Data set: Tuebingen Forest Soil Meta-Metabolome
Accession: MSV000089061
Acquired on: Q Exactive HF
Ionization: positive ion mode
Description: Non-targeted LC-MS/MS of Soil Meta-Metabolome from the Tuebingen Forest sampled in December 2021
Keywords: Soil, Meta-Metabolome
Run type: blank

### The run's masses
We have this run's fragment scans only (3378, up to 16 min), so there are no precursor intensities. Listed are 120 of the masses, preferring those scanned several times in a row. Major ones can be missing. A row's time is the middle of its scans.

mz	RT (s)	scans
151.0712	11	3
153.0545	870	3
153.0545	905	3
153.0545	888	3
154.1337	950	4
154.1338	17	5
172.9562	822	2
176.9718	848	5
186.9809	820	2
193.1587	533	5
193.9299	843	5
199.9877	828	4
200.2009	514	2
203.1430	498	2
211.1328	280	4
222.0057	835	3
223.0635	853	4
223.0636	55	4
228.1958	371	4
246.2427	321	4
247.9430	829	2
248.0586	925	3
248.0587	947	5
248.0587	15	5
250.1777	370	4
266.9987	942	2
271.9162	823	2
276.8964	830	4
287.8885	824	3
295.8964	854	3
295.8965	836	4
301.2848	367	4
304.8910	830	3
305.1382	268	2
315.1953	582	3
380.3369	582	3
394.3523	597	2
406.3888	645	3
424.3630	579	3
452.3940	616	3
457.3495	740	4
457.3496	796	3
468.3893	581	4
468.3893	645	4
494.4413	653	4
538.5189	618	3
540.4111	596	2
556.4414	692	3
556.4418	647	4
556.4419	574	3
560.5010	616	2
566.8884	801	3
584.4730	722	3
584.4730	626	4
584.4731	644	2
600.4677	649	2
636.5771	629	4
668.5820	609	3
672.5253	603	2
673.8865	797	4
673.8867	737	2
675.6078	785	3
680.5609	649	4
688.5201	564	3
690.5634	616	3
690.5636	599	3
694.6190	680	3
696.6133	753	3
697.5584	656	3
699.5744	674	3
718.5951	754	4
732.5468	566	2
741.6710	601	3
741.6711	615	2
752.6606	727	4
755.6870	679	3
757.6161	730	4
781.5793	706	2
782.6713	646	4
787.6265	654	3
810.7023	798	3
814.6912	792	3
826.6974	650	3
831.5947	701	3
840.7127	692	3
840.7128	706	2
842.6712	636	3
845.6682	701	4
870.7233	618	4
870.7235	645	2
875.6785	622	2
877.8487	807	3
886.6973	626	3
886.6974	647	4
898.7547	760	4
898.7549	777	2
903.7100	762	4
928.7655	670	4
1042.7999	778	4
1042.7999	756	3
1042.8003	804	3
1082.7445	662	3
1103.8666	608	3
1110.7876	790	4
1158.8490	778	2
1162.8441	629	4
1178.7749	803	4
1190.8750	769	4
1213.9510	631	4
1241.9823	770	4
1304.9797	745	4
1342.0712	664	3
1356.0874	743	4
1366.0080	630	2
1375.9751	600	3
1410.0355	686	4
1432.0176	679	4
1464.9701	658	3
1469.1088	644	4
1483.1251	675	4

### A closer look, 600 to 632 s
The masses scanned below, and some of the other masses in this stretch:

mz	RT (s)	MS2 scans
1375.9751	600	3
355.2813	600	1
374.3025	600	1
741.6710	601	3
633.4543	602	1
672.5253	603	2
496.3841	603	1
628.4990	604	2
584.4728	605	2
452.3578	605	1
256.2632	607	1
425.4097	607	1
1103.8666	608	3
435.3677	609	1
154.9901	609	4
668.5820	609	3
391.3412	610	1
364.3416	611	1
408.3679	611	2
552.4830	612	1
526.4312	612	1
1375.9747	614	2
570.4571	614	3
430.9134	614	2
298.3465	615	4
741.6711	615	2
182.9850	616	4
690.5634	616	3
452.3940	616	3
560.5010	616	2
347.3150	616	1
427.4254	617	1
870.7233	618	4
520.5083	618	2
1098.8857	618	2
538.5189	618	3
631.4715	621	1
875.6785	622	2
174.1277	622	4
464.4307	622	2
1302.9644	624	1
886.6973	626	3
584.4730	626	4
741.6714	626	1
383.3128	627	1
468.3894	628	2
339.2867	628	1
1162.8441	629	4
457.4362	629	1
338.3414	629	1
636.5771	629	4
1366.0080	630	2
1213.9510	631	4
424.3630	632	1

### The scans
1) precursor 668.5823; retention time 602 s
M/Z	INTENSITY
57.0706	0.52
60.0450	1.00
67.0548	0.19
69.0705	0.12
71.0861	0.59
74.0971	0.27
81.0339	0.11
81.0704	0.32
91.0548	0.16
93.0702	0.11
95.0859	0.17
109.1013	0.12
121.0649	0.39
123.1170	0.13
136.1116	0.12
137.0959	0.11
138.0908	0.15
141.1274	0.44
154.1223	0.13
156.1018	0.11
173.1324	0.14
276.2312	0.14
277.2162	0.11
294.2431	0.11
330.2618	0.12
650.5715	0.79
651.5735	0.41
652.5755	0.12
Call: Tentative composition C40H78NO6+. (p = 0.77).
Peak formulas, by exact mass:
  m/z 294.2431 C18H32NO2+
  m/z 277.2162 C18H29O2+
  m/z 173.1324 C13H17+
  m/z 156.1018 C8H14NO2+
  m/z 154.1223 C9H16NO+
  m/z 141.1274 C9H17O+
  m/z 138.0908 C8H12NO+
  m/z 137.0959 C9H13O+
  m/z 136.1116 C9H14N+
  m/z 123.1170 C9H15+
  m/z 121.0649 C8H9O+
  m/z 109.1013 C8H13+
  m/z 95.0859 C7H11+
  m/z 93.0702 C7H9+
  m/z 91.0548 C7H7+
  m/z 81.0704 C6H9+
  m/z 81.0339 C5H5O+
  m/z 74.0971 C4H12N+
  m/z 71.0861 C5H11+
  m/z 69.0705 C5H9+
  m/z 67.0548 C5H7+
  m/z 60.0450 C2H6NO+
  m/z 57.0706 C4H9+

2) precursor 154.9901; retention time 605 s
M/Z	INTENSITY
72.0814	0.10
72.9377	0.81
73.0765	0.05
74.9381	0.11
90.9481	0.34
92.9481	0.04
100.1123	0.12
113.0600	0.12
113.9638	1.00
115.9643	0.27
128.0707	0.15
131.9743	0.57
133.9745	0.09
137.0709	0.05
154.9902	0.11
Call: Probably not a sample metabolite as such: iron adduct ion, FeC4H7N2O+. A better scan would help confirm this. (p = 0.89)

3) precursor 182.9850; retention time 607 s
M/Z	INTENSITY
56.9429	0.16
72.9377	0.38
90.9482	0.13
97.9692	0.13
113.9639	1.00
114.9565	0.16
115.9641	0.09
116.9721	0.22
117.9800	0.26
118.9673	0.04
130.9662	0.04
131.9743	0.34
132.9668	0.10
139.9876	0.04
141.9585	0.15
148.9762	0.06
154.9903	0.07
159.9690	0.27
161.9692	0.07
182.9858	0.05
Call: Reads as inorganic or metal-containing ion. (p = 0.80)

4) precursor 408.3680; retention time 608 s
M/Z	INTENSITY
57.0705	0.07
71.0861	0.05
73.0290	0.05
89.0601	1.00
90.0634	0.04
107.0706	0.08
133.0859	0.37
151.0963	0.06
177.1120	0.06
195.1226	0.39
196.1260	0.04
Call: [M+NH4]+ of C22H46O5; a weak lead is 2-[2-[2-(2-tetradecoxyethoxy)ethoxy]ethoxy]ethanol, CCCCCCCCCCCCCCOCCOCCOCCOCCO or something close to it. (p = 0.64).
Peak formulas, by exact mass:
  m/z 195.1226 C8H19O5+
  m/z 151.0963 C6H15O4+
  m/z 107.0706 C4H11O3+
  m/z 73.0290 C3H5O2+
  m/z 71.0861 C5H11+
  m/z 57.0705 C4H9+

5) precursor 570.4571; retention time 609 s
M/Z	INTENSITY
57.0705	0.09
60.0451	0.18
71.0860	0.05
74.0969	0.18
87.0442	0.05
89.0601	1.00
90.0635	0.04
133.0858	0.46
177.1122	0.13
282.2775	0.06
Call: Tentative composition C29H64NO9+. (p = 0.83).
Candidates for C29H60O9 [M+NH4]+, with the chance of each:
  CCCCCCCCCCCCCOCCOCCOCCOCCOCCOCCOCCOCCO: 0.19
  none of these: 0.81
Peak formulas, by exact mass:
  m/z 177.1122 C8H17O4+
  m/z 133.0858 C6H13O3+
  m/z 89.0601 C4H9O2+
  m/z 87.0442 C4H7O2+
  m/z 71.0860 C5H11+
  m/z 57.0705 C4H9+

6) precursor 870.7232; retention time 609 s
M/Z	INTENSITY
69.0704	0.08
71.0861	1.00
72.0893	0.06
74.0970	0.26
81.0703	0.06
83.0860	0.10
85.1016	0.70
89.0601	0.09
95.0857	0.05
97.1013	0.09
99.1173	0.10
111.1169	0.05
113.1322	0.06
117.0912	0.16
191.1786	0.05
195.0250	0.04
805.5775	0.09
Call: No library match. Formula: undetermined. Low-mass fragments fit 117.0912 C6H13O2+, 111.1169 C8H15+, 99.1173 C7H15+, 97.1013 C7H13+, 89.0601 C4H9O2+, 85.1016 C6H13+, 83.0860 C6H11+, 81.0703 C6H9+, 74.0970 C4H12N+, 71.0861 C5H11+, 69.0704 C5H9+.

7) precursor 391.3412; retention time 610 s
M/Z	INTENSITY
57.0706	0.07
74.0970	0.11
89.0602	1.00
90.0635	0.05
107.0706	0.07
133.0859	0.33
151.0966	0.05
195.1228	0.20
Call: Comes out with scan 4, and the two masses fit one molecule, C22H46O5, as [M+NH4]+ there and [M+H]+ here. [M+H]+ of C22H46O5; probably 2-[2-[2-(2-tetradecoxyethoxy)ethoxy]ethoxy]ethanol, CCCCCCCCCCCCCCOCCOCCOCCOCCO or a near isomer. (p = 0.71).
Peak formulas, by exact mass:
  m/z 195.1228 C8H19O5+ (C14H28 lost)
  m/z 151.0966 C6H15O4+
  m/z 107.0706 C4H11O3+
  m/z 57.0706 C4H9+

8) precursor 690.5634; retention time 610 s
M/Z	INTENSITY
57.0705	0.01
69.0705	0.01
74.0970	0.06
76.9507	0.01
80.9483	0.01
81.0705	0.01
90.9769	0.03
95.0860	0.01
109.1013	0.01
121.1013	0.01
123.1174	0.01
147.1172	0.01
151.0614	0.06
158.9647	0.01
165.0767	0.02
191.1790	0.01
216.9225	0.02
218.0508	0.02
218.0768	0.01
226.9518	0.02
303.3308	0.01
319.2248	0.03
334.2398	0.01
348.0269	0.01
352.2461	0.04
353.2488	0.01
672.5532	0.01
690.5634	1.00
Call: Tentative composition C40H77NNaO6+. Another ion of the same compound would help confirm this. (p = 0.75).
Peak formulas, by exact mass:
  m/z 690.5634 C40H77NNaO6+ precursor
  m/z 352.2461 C18H35NNaO4+
  m/z 319.2248 C18H32NaO3+
  m/z 191.1790 C14H23+
  m/z 165.0767 C6H13O5+
  m/z 151.0614 C5H11O5+
  m/z 147.1172 C11H15+
  m/z 123.1174 C9H15+
  m/z 121.1013 C9H13+
  m/z 109.1013 C8H13+
  m/z 95.0860 C7H11+
  m/z 81.0705 C6H9+
  m/z 74.0970 C4H12N+
  m/z 69.0705 C5H9+
  m/z 57.0705 C4H9+

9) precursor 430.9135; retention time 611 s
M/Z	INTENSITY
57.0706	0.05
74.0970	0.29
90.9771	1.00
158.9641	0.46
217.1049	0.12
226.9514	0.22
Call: Reads as salt cluster ion. (p = 0.84)

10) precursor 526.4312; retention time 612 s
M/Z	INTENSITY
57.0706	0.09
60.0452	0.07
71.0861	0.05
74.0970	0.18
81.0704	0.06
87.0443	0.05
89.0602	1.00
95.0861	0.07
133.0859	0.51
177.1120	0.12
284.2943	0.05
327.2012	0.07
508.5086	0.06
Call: Tentative composition C27H60NO8+. (p = 0.62).
Candidates for C27H56O8 [M+NH4]+, with the chance of each:
  CCCCCCCCCCCCCOCCOCCOCCOCCOCCOCCOCCO: 0.24
  CC(C)CCCCCCCCCCOCCOCCOCCOCCOCCOCCOCCO: 0.03
  CCCCCCCCCCCC(C)OCCOCCOCCOCCOCCOCCOCCO (in silico): 0.03
  none of these: 0.70
Peak formulas, by exact mass:
  m/z 95.0861 C7H11+
  m/z 87.0443 C4H7O2+
  m/z 81.0704 C6H9+
  m/z 71.0861 C5H11+
  m/z 57.0706 C4H9+

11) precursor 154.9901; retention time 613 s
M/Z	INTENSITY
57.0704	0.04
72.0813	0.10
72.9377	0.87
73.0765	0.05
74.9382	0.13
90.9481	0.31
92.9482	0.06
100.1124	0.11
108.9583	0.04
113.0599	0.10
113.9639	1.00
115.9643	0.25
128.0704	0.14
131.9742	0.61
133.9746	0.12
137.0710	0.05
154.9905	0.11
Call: Reads as inorganic or metal-containing ion. A better scan would help confirm this. (p = 0.78)

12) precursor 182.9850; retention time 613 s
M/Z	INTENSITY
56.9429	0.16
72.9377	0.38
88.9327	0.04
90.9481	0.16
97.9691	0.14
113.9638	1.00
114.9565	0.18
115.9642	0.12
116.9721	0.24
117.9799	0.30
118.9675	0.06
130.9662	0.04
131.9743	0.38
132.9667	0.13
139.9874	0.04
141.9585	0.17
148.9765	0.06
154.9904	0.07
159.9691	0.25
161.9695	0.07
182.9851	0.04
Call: Reads as inorganic or metal-containing ion. (p = 0.80)

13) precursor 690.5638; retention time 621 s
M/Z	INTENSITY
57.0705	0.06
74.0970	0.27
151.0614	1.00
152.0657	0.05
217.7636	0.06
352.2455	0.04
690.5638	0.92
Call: Tentative composition C40H77NNaO6+. Another ion of the same compound would help confirm this. (p = 0.75).
Peak formulas, by exact mass:
  m/z 690.5638 C40H77NNaO6+ precursor
  m/z 151.0614 C5H11O5+
  m/z 74.0970 C4H12N+
  m/z 57.0705 C4H9+

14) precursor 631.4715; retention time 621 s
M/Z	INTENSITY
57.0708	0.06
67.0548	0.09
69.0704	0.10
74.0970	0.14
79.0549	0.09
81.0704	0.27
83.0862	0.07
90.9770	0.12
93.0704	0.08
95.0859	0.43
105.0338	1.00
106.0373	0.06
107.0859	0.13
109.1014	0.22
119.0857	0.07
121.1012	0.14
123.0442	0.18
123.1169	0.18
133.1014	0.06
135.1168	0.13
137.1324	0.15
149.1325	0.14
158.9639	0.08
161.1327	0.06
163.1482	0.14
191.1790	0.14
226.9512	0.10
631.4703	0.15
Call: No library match. Formula: undetermined. Low-mass fragments fit 163.1482 C12H19+, 161.1327 C12H17+, 149.1325 C11H17+, 137.1324 C10H17+, 135.1168 C10H15+, 133.1014 C10H13+, 123.1169 C9H15+, 123.0442 C7H7O2+, 121.1012 C9H13+, 119.0857 C9H11+, 109.1014 C8H13+, 107.0859 C8H11+, 95.0859 C7H11+, 93.0704 C7H9+, 83.0862 C6H11+, 81.0704 C6H9+, 79.0549 C6H7+, 74.0970 C4H12N+, 69.0704 C5H9+, 67.0548 C5H7+.

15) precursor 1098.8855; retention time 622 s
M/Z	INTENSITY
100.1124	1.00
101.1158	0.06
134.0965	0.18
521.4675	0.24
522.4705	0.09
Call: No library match. Formula: undetermined. Low-mass fragments fit 134.0965 C9H12N+, 100.1124 C6H14N+.

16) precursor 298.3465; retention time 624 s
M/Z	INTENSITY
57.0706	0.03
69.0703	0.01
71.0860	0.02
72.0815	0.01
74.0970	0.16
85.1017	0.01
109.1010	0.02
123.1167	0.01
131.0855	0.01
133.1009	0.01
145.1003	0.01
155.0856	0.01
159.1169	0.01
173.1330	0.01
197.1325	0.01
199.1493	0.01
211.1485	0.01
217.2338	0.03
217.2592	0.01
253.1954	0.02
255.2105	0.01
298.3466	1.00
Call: Composition C20H44N+; not identified further. (p = 1.00).
Peak formulas, by exact mass:
  m/z 298.3466 C20H44N+ precursor
  m/z 85.1017 C6H13+
  m/z 74.0970 C4H12N+
  m/z 72.0815 C4H10N+
  m/z 71.0860 C5H11+
  m/z 69.0703 C5H9+
  m/z 57.0706 C4H9+

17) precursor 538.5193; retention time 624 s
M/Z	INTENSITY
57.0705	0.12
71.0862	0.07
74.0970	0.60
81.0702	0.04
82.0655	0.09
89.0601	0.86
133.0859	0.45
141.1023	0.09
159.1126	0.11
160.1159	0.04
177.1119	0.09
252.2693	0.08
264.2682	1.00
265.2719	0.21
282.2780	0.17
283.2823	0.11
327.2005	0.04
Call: Composition C34H68NO3+; not identified further. (p = 1.00).
Peak formulas, by exact mass:
  m/z 252.2693 C17H34N+
  m/z 82.0655 C5H8N+
  m/z 81.0702 C6H9+
  m/z 74.0970 C4H12N+
  m/z 71.0862 C5H11+
  m/z 57.0705 C4H9+

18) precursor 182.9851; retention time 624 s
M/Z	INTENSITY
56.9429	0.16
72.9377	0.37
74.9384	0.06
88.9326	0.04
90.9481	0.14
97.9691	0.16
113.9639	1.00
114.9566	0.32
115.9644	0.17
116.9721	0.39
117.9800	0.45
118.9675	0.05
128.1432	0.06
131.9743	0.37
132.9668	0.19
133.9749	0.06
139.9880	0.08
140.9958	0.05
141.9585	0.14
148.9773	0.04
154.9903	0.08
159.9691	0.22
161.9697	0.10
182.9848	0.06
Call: Reads as inorganic or metal-containing ion. (p = 0.80)

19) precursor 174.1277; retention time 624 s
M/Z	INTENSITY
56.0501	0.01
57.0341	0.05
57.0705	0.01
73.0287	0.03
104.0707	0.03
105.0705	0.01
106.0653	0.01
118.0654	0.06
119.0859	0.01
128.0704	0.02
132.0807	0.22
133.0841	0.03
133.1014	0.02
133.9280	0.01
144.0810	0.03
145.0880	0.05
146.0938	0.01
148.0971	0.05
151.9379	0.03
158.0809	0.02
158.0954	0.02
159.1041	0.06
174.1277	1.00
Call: Likely formula C12H15N ([M+H]+, ion C12H16N+). (p = 0.93).
Candidates for C12H15N [M+H]+, with the chance of each:
  2,2,4-Trimethyl-1,2-dihydroquinoline, CC1=CC(C)(C)Nc2ccccc21: 0.43
  2,3,3a,4,5,6-hexahydro-1H-benzo[de]quinoline, c1cc2c3c(c1)NCCC3CCC2: 0.05
  none of these: 0.52
Peak formulas, by exact mass:
  m/z 174.1277 C12H16N+ precursor
  m/z 159.1041 C11H13N+•
  m/z 145.0880 C10H11N+•
  m/z 144.0810 C10H10N+ (C2H6 lost)
  m/z 133.1014 C10H13+ (C2H3N lost)
  m/z 132.0807 C9H10N+ (C3H6 lost)
  m/z 119.0859 C9H11+ (C3H5N lost)
  m/z 118.0654 C8H8N+ (C4H8 lost)
  m/z 106.0653 C7H8N+ (C5H8 lost)
  m/z 105.0705 C8H9+ (C4H7N lost)
  m/z 57.0705 C4H9+ (C8H7N lost)
  m/z 56.0501 C3H6N+ (C9H10 lost)

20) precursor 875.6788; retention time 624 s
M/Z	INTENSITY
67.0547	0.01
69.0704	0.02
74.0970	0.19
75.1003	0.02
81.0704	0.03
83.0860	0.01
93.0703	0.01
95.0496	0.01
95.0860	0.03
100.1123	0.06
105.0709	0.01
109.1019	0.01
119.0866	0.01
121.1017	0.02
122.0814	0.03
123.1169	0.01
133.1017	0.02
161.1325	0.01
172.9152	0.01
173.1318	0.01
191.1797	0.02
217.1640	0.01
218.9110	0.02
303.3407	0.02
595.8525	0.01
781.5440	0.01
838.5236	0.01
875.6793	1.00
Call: Tentative composition C44H95N2O14+. Another ion of the same compound would help confirm this. (p = 0.55).
Peak formulas, by exact mass:
  m/z 875.6793 C44H95N2O14+ precursor
  m/z 191.1797 C14H23+
  m/z 161.1325 C12H17+
  m/z 133.1017 C10H13+
  m/z 123.1169 C9H15+
  m/z 122.0814 C4H12NO3+
  m/z 121.1017 C9H13+
  m/z 119.0866 C9H11+
  m/z 109.1019 C8H13+
  m/z 105.0709 C8H9+
  m/z 100.1123 C6H14N+
  m/z 95.0860 C7H11+
  m/z 95.0496 C6H7O+
  m/z 93.0703 C7H9+
  m/z 83.0860 C6H11+
  m/z 81.0704 C6H9+
  m/z 74.0970 C4H12N+
  m/z 69.0704 C5H9+
  m/z 67.0547 C5H7+

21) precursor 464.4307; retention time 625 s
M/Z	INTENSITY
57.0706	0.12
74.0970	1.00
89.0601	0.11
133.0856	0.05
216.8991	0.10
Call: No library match. Formula: undetermined. Low-mass fragments fit 89.0601 C4H9O2+, 74.0970 C4H12N+.

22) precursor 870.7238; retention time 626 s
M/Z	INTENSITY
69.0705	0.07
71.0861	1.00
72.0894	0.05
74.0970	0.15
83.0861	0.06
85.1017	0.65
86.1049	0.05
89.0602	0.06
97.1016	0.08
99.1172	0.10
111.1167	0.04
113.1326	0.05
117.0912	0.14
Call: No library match. Formula: undetermined. Low-mass fragments fit 117.0912 C6H13O2+, 113.1326 C8H17+, 99.1172 C7H15+, 97.1016 C7H13+, 89.0602 C4H9O2+, 85.1017 C6H13+, 83.0861 C6H11+, 74.0970 C4H12N+, 71.0861 C5H11+, 69.0705 C5H9+.

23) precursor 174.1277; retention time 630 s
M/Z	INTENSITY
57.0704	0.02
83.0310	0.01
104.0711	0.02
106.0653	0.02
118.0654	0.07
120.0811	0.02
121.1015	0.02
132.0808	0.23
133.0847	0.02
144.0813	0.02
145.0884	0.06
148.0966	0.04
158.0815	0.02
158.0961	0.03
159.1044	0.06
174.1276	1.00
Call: [M+H]+ of C12H15N, probably 2,2,4-Trimethyl-1,2-dihydroquinoline, CC1=CC(C)(C)Nc2ccccc21. (p = 0.84).
Candidates for C12H15N [M+H]+, with the chance of each:
  2,2,4-Trimethyl-1,2-dihydroquinoline, CC1=CC(C)(C)Nc2ccccc21: 0.84
  none of these: 0.16
Peak formulas, by exact mass:
  m/z 174.1276 C12H16N+ precursor
  m/z 159.1044 C11H13N+•
  m/z 158.0961 C11H12N+ (CH4 lost)
  m/z 145.0884 C10H11N+•
  m/z 144.0813 C10H10N+ (C2H6 lost)
  m/z 132.0808 C9H10N+ (C3H6 lost)
  m/z 121.1015 C9H13+ (C3H3N lost)
  m/z 120.0811 C8H10N+ (C4H6 lost)
  m/z 118.0654 C8H8N+ (C4H8 lost)
  m/z 106.0653 C7H8N+ (C5H8 lost)
  m/z 57.0704 C4H9+ (C8H7N lost)

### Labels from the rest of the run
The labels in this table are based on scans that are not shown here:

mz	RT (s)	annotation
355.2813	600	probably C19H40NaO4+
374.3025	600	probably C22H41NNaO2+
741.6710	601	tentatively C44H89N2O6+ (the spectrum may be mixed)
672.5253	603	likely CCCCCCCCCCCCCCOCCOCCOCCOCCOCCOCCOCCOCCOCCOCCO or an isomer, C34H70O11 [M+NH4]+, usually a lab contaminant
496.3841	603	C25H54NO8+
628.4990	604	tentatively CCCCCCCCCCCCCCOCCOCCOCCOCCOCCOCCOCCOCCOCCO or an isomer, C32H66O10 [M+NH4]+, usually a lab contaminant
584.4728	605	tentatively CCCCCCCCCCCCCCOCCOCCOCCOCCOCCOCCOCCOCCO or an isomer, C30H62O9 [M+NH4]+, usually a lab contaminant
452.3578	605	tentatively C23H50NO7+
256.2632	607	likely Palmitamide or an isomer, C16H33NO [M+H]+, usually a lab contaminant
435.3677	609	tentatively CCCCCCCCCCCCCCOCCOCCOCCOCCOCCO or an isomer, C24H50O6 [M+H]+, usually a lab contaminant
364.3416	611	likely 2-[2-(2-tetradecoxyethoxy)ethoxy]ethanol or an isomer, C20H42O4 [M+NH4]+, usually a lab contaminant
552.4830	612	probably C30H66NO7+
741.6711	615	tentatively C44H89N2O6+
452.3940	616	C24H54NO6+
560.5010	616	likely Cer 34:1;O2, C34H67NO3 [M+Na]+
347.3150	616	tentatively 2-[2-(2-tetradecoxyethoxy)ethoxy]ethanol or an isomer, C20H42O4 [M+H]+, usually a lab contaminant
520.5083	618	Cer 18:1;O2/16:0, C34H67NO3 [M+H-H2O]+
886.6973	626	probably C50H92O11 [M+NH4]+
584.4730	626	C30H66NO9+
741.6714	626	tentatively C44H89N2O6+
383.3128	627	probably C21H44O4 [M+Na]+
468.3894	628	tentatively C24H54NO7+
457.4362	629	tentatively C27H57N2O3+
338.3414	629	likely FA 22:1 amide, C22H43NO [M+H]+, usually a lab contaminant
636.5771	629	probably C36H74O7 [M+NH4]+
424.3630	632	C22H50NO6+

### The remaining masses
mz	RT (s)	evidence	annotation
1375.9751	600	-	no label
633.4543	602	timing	probably [M+Na]+ of the molecule that gives 628.4990 (tentatively CCCCCCCCCCCCCCOCCOCCOCCOCCOCCOCCOCCOCCOCCO or an isomer), usually a lab contaminant
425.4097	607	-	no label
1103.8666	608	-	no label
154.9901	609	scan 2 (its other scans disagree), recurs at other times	probably an iron adduct ion (perhaps background, or a peak's tail)
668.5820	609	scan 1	tentatively C40H78NO6+
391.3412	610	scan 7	likely 2-[2-[2-(2-tetradecoxyethoxy)ethoxy]ethoxy]ethanol or an isomer, C22H46O5 [M+H]+, usually a lab contaminant
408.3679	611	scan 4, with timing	probably [M+NH4]+ of the molecule that gives 391.3412 (C22H46O5), usually a lab contaminant
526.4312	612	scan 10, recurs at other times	tentatively C27H60NO8+ (perhaps background, or a peak's tail)
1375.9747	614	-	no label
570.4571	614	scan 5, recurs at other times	tentatively C29H64NO9+ (perhaps background, or a peak's tail)
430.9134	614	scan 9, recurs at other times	probably a salt cluster ion (perhaps background, or a peak's tail)
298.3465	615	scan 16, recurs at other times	C20H44N+ (perhaps background, or a peak's tail)
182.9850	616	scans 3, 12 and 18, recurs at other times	probably an inorganic or metal-containing ion (perhaps background, or a peak's tail)
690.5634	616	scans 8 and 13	tentatively C40H77NNaO6+
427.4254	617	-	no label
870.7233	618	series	probably a PEG-type polymer or detergent, in a series with steps of C2H4O
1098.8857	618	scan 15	no label
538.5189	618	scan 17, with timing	probably [M+H]+ of the molecule that gives 560.5010 (likely Cer 34:1;O2)
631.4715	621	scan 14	no label
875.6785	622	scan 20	tentatively C44H95N2O14+
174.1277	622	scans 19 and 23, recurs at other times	likely 2,2,4-Trimethyl-1,2-dihydroquinoline, C12H15N [M+H]+, usually a lab contaminant (perhaps background, or a peak's tail)
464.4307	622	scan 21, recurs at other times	no label (perhaps background, or a peak's tail)
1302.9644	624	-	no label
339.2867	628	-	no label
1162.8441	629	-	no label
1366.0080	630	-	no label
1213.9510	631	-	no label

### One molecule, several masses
- At 604 s, 2 masses probably come from one molecule, tentatively CCCCCCCCCCCCCCOCCOCCOCCOCCOCCOCCOCCOCCOCCO or an isomer (C32H66O10), usually a lab contaminant: 628.4990 [M+NH4]+ and 633.4543 [M+Na]+.
- At 610 s, 2 masses probably come from one molecule, likely 2-[2-[2-(2-tetradecoxyethoxy)ethoxy]ethoxy]ethanol or an isomer (C22H46O5), usually a lab contaminant: 391.3412 [M+H]+ and 408.3679 [M+NH4]+.
- At 616 s, 2 masses probably come from one molecule, likely Cer 34:1;O2 (C34H67NO3): 560.5010 [M+Na]+ and 538.5189 [M+H]+.